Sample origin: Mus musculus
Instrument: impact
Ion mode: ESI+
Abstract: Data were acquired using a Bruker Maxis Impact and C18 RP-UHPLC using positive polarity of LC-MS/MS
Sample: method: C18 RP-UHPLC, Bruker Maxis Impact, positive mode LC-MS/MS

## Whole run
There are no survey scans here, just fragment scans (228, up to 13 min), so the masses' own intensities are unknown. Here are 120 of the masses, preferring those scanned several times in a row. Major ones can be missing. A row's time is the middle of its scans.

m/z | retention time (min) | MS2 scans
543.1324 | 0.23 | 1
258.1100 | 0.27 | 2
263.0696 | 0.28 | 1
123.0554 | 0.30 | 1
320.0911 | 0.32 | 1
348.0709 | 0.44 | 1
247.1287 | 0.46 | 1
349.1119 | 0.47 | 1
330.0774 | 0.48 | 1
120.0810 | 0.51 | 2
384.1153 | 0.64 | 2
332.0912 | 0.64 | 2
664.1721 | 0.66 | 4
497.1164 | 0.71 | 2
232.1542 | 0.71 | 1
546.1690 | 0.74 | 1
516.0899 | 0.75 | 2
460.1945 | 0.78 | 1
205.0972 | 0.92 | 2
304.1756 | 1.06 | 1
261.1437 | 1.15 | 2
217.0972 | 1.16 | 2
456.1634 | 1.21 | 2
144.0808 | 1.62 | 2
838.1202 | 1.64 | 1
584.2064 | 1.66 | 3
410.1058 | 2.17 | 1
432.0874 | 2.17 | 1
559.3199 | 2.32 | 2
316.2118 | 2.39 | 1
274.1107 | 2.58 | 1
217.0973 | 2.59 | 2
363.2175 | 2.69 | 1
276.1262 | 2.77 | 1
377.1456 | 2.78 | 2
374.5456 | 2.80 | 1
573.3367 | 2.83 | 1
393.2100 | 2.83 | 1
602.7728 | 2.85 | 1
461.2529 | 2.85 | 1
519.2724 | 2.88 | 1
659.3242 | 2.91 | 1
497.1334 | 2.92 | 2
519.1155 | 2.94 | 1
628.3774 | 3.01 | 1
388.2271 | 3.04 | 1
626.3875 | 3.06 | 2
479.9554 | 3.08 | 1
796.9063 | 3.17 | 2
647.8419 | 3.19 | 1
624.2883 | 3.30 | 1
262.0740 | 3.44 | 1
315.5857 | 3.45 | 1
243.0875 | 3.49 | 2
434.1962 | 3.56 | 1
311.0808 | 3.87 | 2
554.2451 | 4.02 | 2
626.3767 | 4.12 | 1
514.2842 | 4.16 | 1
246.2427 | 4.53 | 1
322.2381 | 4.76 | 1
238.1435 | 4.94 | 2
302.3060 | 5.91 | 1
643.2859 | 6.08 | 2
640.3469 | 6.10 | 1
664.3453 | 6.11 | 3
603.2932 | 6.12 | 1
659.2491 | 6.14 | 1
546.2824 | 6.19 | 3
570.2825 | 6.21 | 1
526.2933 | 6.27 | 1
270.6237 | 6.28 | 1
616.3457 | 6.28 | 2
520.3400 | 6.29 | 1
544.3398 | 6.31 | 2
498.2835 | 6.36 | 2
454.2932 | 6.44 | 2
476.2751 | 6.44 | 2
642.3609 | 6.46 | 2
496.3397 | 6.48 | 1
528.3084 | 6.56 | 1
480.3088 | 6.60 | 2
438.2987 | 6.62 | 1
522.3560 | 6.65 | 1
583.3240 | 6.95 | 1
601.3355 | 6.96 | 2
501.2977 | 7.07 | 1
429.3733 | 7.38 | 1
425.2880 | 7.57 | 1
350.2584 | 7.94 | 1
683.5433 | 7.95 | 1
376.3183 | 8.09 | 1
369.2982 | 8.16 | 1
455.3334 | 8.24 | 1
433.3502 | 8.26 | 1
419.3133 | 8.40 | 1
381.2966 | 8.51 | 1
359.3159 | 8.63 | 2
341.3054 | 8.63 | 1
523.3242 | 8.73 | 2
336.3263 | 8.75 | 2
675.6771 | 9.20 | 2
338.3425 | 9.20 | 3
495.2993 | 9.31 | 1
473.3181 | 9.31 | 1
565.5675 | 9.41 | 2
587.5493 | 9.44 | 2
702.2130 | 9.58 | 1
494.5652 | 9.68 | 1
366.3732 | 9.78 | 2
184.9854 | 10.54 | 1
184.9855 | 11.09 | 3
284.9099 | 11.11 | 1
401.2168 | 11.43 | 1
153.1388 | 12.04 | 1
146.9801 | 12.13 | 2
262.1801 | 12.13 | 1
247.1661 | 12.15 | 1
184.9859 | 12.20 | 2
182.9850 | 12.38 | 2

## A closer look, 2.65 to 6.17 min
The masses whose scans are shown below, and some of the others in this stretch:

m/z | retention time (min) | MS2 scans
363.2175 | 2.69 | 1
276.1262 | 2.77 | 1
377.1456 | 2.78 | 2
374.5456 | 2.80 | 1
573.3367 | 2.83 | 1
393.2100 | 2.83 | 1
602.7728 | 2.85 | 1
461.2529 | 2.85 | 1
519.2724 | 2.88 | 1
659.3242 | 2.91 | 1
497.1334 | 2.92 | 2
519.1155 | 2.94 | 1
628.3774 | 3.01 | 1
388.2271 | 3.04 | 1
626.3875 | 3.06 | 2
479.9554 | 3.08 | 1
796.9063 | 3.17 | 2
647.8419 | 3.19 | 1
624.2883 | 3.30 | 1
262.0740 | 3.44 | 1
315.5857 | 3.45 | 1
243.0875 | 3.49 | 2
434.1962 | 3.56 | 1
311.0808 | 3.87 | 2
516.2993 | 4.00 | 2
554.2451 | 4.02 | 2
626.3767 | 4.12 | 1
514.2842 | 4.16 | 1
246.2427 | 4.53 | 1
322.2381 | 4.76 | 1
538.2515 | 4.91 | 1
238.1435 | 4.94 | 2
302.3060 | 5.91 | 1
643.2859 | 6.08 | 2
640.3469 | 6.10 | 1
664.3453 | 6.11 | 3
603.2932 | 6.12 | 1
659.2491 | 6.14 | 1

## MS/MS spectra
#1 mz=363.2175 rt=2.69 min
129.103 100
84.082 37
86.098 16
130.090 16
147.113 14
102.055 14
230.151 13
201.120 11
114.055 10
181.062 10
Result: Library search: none. No formula scored well. Small ions: 147.113 C6H15N2O2+, 129.103 C6H13N2O+, 114.055 C5H8NO2+, 102.055 C4H8NO2+.

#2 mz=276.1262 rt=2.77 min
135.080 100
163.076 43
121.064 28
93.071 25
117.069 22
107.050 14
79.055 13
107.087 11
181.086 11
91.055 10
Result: Tentative composition C12H22NO4S+. (p = 0.66).
Fragment ions: 181.086 C10H13O3+; 163.076 C10H11O2+; 135.080 C9H11O+; 121.064 C8H9O+; 117.069 C9H9+; 93.071 C7H9+; 91.055 C7H7+; 79.055 C6H7+

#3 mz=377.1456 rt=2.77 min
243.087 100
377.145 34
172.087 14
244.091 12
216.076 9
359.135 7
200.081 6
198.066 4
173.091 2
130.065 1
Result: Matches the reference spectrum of Riboflavin. Formula C17H20N4O6, ion [M+H]+, structure Cc1cc2nc3c(=O)[nH]c(=O)nc-3n(CC(O)C(O)C(O)CO)c2cc1C. Class: Organoheterocyclic compounds / Pteridines and derivatives.
Fragment ions: 377.145 C17H21N4O6+ (precursor); 359.135 C17H19N4O5+ loss of H2O; 198.066 C11H8N3O+; 172.087 C10H10N3+

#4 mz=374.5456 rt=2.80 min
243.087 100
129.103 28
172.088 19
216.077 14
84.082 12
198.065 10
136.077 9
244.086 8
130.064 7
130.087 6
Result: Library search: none. No formula scored well. Small ions: 172.088 C10H10N3+, 129.103 C6H13N2O+.

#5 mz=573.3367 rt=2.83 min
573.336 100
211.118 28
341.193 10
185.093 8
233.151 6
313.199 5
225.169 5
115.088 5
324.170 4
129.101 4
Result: Ion C24H45N8O8+, likely [M+H]+ of C24H44N8O8; structure open. (p = 0.74).
Fragment ions: 573.336 C24H45N8O8+ (precursor); 313.199 C13H25N6O3+; 225.169 C9H19N7+•; 211.118 C8H19O6+; 185.093 C8H13N2O3+; 115.088 C5H11N2O+

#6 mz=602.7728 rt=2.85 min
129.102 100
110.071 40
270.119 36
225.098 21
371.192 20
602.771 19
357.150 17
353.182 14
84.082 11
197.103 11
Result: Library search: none. No formula scored well. Small ions: 129.102 C6H13N2O+, 110.071 C5H8N3+. Possible markers: 110.071 (histidine immonium).

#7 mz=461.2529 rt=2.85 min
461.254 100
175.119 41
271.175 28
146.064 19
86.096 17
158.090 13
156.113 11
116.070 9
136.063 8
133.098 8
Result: Ion C19H37N6O5S+, likely [M+H]+ of C19H36N6O5S; structure open. (p = 0.92). Class: Polypeptides.
Fragment ions: 461.254 C19H37N6O5S+ (precursor); 175.119 C6H15N4O2+; 156.113 C7H14N3O+; 146.064 C6H12NOS+; 136.063 C5H6N5+; 133.098 C5H13N2O2+; 116.070 C5H10NO2+; 86.096 C5H12N+

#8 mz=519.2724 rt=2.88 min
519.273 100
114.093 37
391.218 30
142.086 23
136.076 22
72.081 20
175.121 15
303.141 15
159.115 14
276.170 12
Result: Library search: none. No formula scored well. Small ions: 136.076 C8H10NO+, 72.081 C4H10N+. Possible markers: 136.076 (tyrosine immonium).

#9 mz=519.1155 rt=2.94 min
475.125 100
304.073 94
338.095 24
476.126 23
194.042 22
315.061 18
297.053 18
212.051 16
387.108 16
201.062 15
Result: Ion C20H24N4NaO9S+, likely [M+Na]+ of C20H24N4O9S; structure open. (p = 0.74). Class: Carboxylic acids and derivatives. This ion alone may not settle the call.
Fragment ions: 475.125 C19H24N4NaO7S+ loss of CO2; 338.095 C16H17N3NaO2S+; 201.062 C6H9N4O4+; 194.042 C7H9NNaO4+

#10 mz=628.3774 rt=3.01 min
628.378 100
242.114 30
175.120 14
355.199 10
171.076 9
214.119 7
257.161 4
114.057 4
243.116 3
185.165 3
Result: Ion C27H50N9O8+, likely [M+H]+ of C27H49N9O8; structure open. (p = 0.80).
Fragment ions: 628.378 C27H50N9O8+ (precursor); 257.161 C11H21N4O3+; 242.114 C10H16N3O4+; 214.119 C9H16N3O3+; 185.165 C10H21N2O+; 175.120 C6H15N4O2+; 171.076 C7H11N2O3+

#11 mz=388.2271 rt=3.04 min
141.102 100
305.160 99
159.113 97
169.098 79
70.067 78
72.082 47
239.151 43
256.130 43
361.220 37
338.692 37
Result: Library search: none. No formula scored well. Small ions: 169.098 C8H13N2O2+, 159.113 C7H15N2O2+, 141.102 C7H13N2O+.

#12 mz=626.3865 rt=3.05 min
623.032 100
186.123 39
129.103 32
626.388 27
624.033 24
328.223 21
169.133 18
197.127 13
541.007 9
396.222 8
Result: Ion C29H52N7O8+, likely [M+H]+ of C29H51N7O8; structure open.

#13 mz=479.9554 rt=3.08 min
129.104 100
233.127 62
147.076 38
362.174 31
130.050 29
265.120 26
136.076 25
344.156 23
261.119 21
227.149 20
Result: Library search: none. No formula scored well. Small ions: 147.076 C5H11N2O3+, 136.076 C8H10NO+, 130.050 C5H8NO3+. Possible markers: 136.076 (tyrosine immonium).

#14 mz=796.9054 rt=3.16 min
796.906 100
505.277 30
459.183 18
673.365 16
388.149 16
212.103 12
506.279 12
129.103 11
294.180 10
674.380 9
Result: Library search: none. No formula scored well. Small ions: 129.103 C6H13N2O+.

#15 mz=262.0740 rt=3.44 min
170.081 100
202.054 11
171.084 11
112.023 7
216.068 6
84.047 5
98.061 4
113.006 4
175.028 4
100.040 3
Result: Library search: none. Ranked ion formulas (unconfirmed): C10H16NO5S+ 0.64. The first would be C10H15NO5S as [M+H]+. Under C10H16NO5S+: assigned ions: 202.054 C8H12NO3S+, 170.081 C8H12NO3+, 113.006 C5H5OS+, 112.023 C5H6NS+, 98.061 C5H8NO+. Mass differences fit C2H4O2 to 202.054.

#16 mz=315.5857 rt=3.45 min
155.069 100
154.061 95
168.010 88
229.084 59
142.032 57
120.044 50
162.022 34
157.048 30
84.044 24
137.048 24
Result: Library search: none. No formula scored well. Small ions: 84.044 C4H6NO+. Possible markers: 84.044 (glutamate or glutamine fragment).

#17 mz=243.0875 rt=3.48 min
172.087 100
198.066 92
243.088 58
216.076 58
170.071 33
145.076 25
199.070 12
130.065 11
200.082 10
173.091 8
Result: Neutral formula C12H10N4O2 ([M+H]+); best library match lumichrome, SMILES Cc1cc2nc3[nH]c(=O)[nH]c(=O)c3nc2cc1C. Class: Pteridines and derivatives.
Fragment ions: 243.088 C12H11N4O2+ (precursor); 216.076 C11H10N3O2+ loss of HCN; 200.082 C11H10N3O+ loss of HNCO; 198.066 C11H8N3O+ loss of CH3NO; 172.087 C10H10N3+ loss of C2HNO2; 170.071 C10H8N3+ loss of C2H3NO2; 145.076 C9H9N2+ loss of C3H2N2O2; 130.065 C9H8N+

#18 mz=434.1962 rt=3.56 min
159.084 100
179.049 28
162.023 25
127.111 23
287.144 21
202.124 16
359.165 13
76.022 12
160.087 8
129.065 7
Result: Ion C18H32N3O7S+, likely [M+H]+ of C18H31N3O7S; structure open. (p = 0.97). Class: Carboxylic acids and derivatives.
Candidates for C18H31N3O7S [M+H]+, with the chance of each: CCCCCC(=O)CCSCC(NC(=O)CCC(N)C(=O)O)C(=O)NCC(=O)O (in silico) (0.21); none of these (0.79)
Fragment ions: 359.165 C16H27N2O5S+ loss of C2H5NO2; 287.144 C13H23N2O3S+; 202.124 C13H16NO+; 162.023 C5H8NO3S+; 159.084 C8H15OS+; 76.022 C2H6NS+

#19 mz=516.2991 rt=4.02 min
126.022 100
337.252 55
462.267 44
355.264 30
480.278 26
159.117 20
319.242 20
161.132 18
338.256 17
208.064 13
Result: Ion C26H46NO7S+, likely [M+H]+ of C26H45NO7S; structure open. (p = 0.99). Class: Steroids and steroid derivatives.
Fragment ions: 480.278 C26H42NO5S+ loss of 2 H2O; 462.267 C26H40NO4S+ loss of 3 H2O; 355.264 C24H35O2+; 319.242 C24H31+; 208.064 C7H14NO4S+; 161.132 C12H17+; 159.117 C12H15+; 126.022 C2H8NO3S+

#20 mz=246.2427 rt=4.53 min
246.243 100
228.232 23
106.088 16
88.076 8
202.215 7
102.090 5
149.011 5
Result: The ion is C14H32NO2+. This scan alone may not settle the call.

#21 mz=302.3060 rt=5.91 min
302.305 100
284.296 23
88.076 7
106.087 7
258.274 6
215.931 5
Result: Ion C18H40NO2+, likely [M+H]+ of C18H39NO2; structure open. (p = 0.87).
Candidates for C18H39NO2 [M+H]+, with the chance of each: 2,2'-(Tetradecylimino)diethanol, CCCCCCCCCCCCCCN(CCO)CCO (0.35); none of these (0.65)
Fragment ions: 302.305 C18H40NO2+ (precursor); 284.296 C18H38NO+ loss of H2O; 106.087 C4H12NO2+; 88.076 C4H10NO+

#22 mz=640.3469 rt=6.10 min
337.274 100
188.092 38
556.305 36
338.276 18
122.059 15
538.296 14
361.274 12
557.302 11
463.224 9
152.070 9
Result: Ion C29H55NO12P+, likely [M+H]+ of C29H54NO12P; structure open. (p = 0.96). Class: Glycerophospholipids.
Candidates for C29H54NO12P [M+H]+, with the chance of each: CCCCCC=CCC=CCCCCCCCC(=O)OCC(O)COP(=O)(O)OCCNCC1(O)OCC(O)C(O)C1O (0.44); CCCCCC=CCC=CCCCCCCCC(=O)OC(CO)COP(=O)(O)OCCNCC1(O)OCC(O)C(O)C1O (0.27); Hexosyl LPE 18:2, CCCCCC=CCC=CCCCCCCCC(=O)OC(CO)COP(=O)(O)OCCNC1OC(CO)C(O)C(O)C1O (0.06); none of these (0.23)
Fragment ions: 556.305 C28H47NO8P+; 361.274 C23H37O3+; 337.274 C21H37O3+; 188.092 C8H14NO4+; 152.070 C8H10NO2+; 122.059 C7H8NO+

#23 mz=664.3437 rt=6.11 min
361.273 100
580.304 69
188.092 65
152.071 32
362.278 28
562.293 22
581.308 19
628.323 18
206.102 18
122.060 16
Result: Ion C31H55NO12P+, likely [M+H]+ of C31H54NO12P; structure open. (p = 0.81).
Candidates for C31H54NO12P [M+H]+, with the chance of each: CCCCCC=CCC=CCC=CCC=CCCCC(=O)OC(CO)COP(=O)(O)OCCNCC1(O)OCC(O)C(O)C1O (in silico) (0.13); CCCCCC=CCC=CCC=CCC=CCCCC(=O)OCC(O)COP(=O)(O)OCCNCC1(O)OCC(O)C(O)C1O (in silico) (0.06); none of these (0.81)
Fragment ions: 580.304 C30H47NO8P+; 562.293 C30H45NO7P+; 361.273 C23H37O3+; 206.102 C8H16NO5+; 188.092 C8H14NO4+; 152.071 C8H10NO2+; 122.060 C7H8NO+

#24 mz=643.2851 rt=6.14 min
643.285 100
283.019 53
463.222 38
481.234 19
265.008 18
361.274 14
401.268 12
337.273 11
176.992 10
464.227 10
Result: A weak lead: LPI 20:4, C29H49O12P, [M+Na]+. (p = 0.56).
Fragment ions: 643.285 C29H49NaO12P+ (precursor); 481.234 C23H39NaO7P+; 463.222 C23H37NaO6P+; 361.274 C23H37O3+; 337.273 C21H37O3+; 283.019 C6H13NaO9P+; 176.992 C3H7NaO5P+

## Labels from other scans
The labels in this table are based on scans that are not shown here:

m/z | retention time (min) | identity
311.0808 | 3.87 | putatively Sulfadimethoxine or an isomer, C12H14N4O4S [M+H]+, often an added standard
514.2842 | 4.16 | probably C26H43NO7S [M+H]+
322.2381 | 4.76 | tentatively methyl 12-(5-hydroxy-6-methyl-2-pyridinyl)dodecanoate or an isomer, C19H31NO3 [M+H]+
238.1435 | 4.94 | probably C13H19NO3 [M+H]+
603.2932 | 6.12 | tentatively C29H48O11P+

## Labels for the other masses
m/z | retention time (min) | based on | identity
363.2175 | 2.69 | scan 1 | no label
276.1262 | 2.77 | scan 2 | tentatively C12H22NO4S+
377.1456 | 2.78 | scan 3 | putatively Riboflavin, C17H20N4O6 [M+H]+
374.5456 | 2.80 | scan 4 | no label
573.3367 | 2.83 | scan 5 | probably C24H44N8O8 [M+H]+
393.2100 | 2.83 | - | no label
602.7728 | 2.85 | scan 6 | no label
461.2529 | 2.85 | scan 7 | probably C19H36N6O5S [M+H]+
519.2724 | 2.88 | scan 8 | no label
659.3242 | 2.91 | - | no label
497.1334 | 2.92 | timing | probably [M+H]+ of the molecule that gives 519.1155 (C20H24N4O9S)
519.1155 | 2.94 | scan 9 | probably C20H24N4O9S [M+Na]+
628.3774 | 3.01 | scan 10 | probably C27H49N9O8 [M+H]+
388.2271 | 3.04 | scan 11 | no label
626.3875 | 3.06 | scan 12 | probably C29H51N7O8 [M+H]+
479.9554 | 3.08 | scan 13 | no label
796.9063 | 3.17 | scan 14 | no label
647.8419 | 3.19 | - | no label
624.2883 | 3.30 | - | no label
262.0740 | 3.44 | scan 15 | no label
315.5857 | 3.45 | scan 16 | no label
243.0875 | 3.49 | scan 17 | putatively lumichrome, C12H10N4O2 [M+H]+
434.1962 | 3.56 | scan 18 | probably C18H31N3O7S [M+H]+
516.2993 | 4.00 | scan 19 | probably C26H45NO7S [M+H]+
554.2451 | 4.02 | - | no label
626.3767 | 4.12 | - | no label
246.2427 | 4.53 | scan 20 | probably C14H32NO2+
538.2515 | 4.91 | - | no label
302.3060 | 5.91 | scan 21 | probably C18H39NO2 [M+H]+
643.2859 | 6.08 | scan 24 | tentatively LPI 20:4, C29H49O12P [M+Na]+
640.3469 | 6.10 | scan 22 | probably C29H54NO12P [M+H]+
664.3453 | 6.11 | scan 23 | probably C31H54NO12P [M+H]+
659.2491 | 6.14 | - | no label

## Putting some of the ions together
- At 2.94 min, 2 masses probably come from one molecule, C20H24N4O9S: 519.1155 [M+Na]+ and 497.1334 [M+H]+.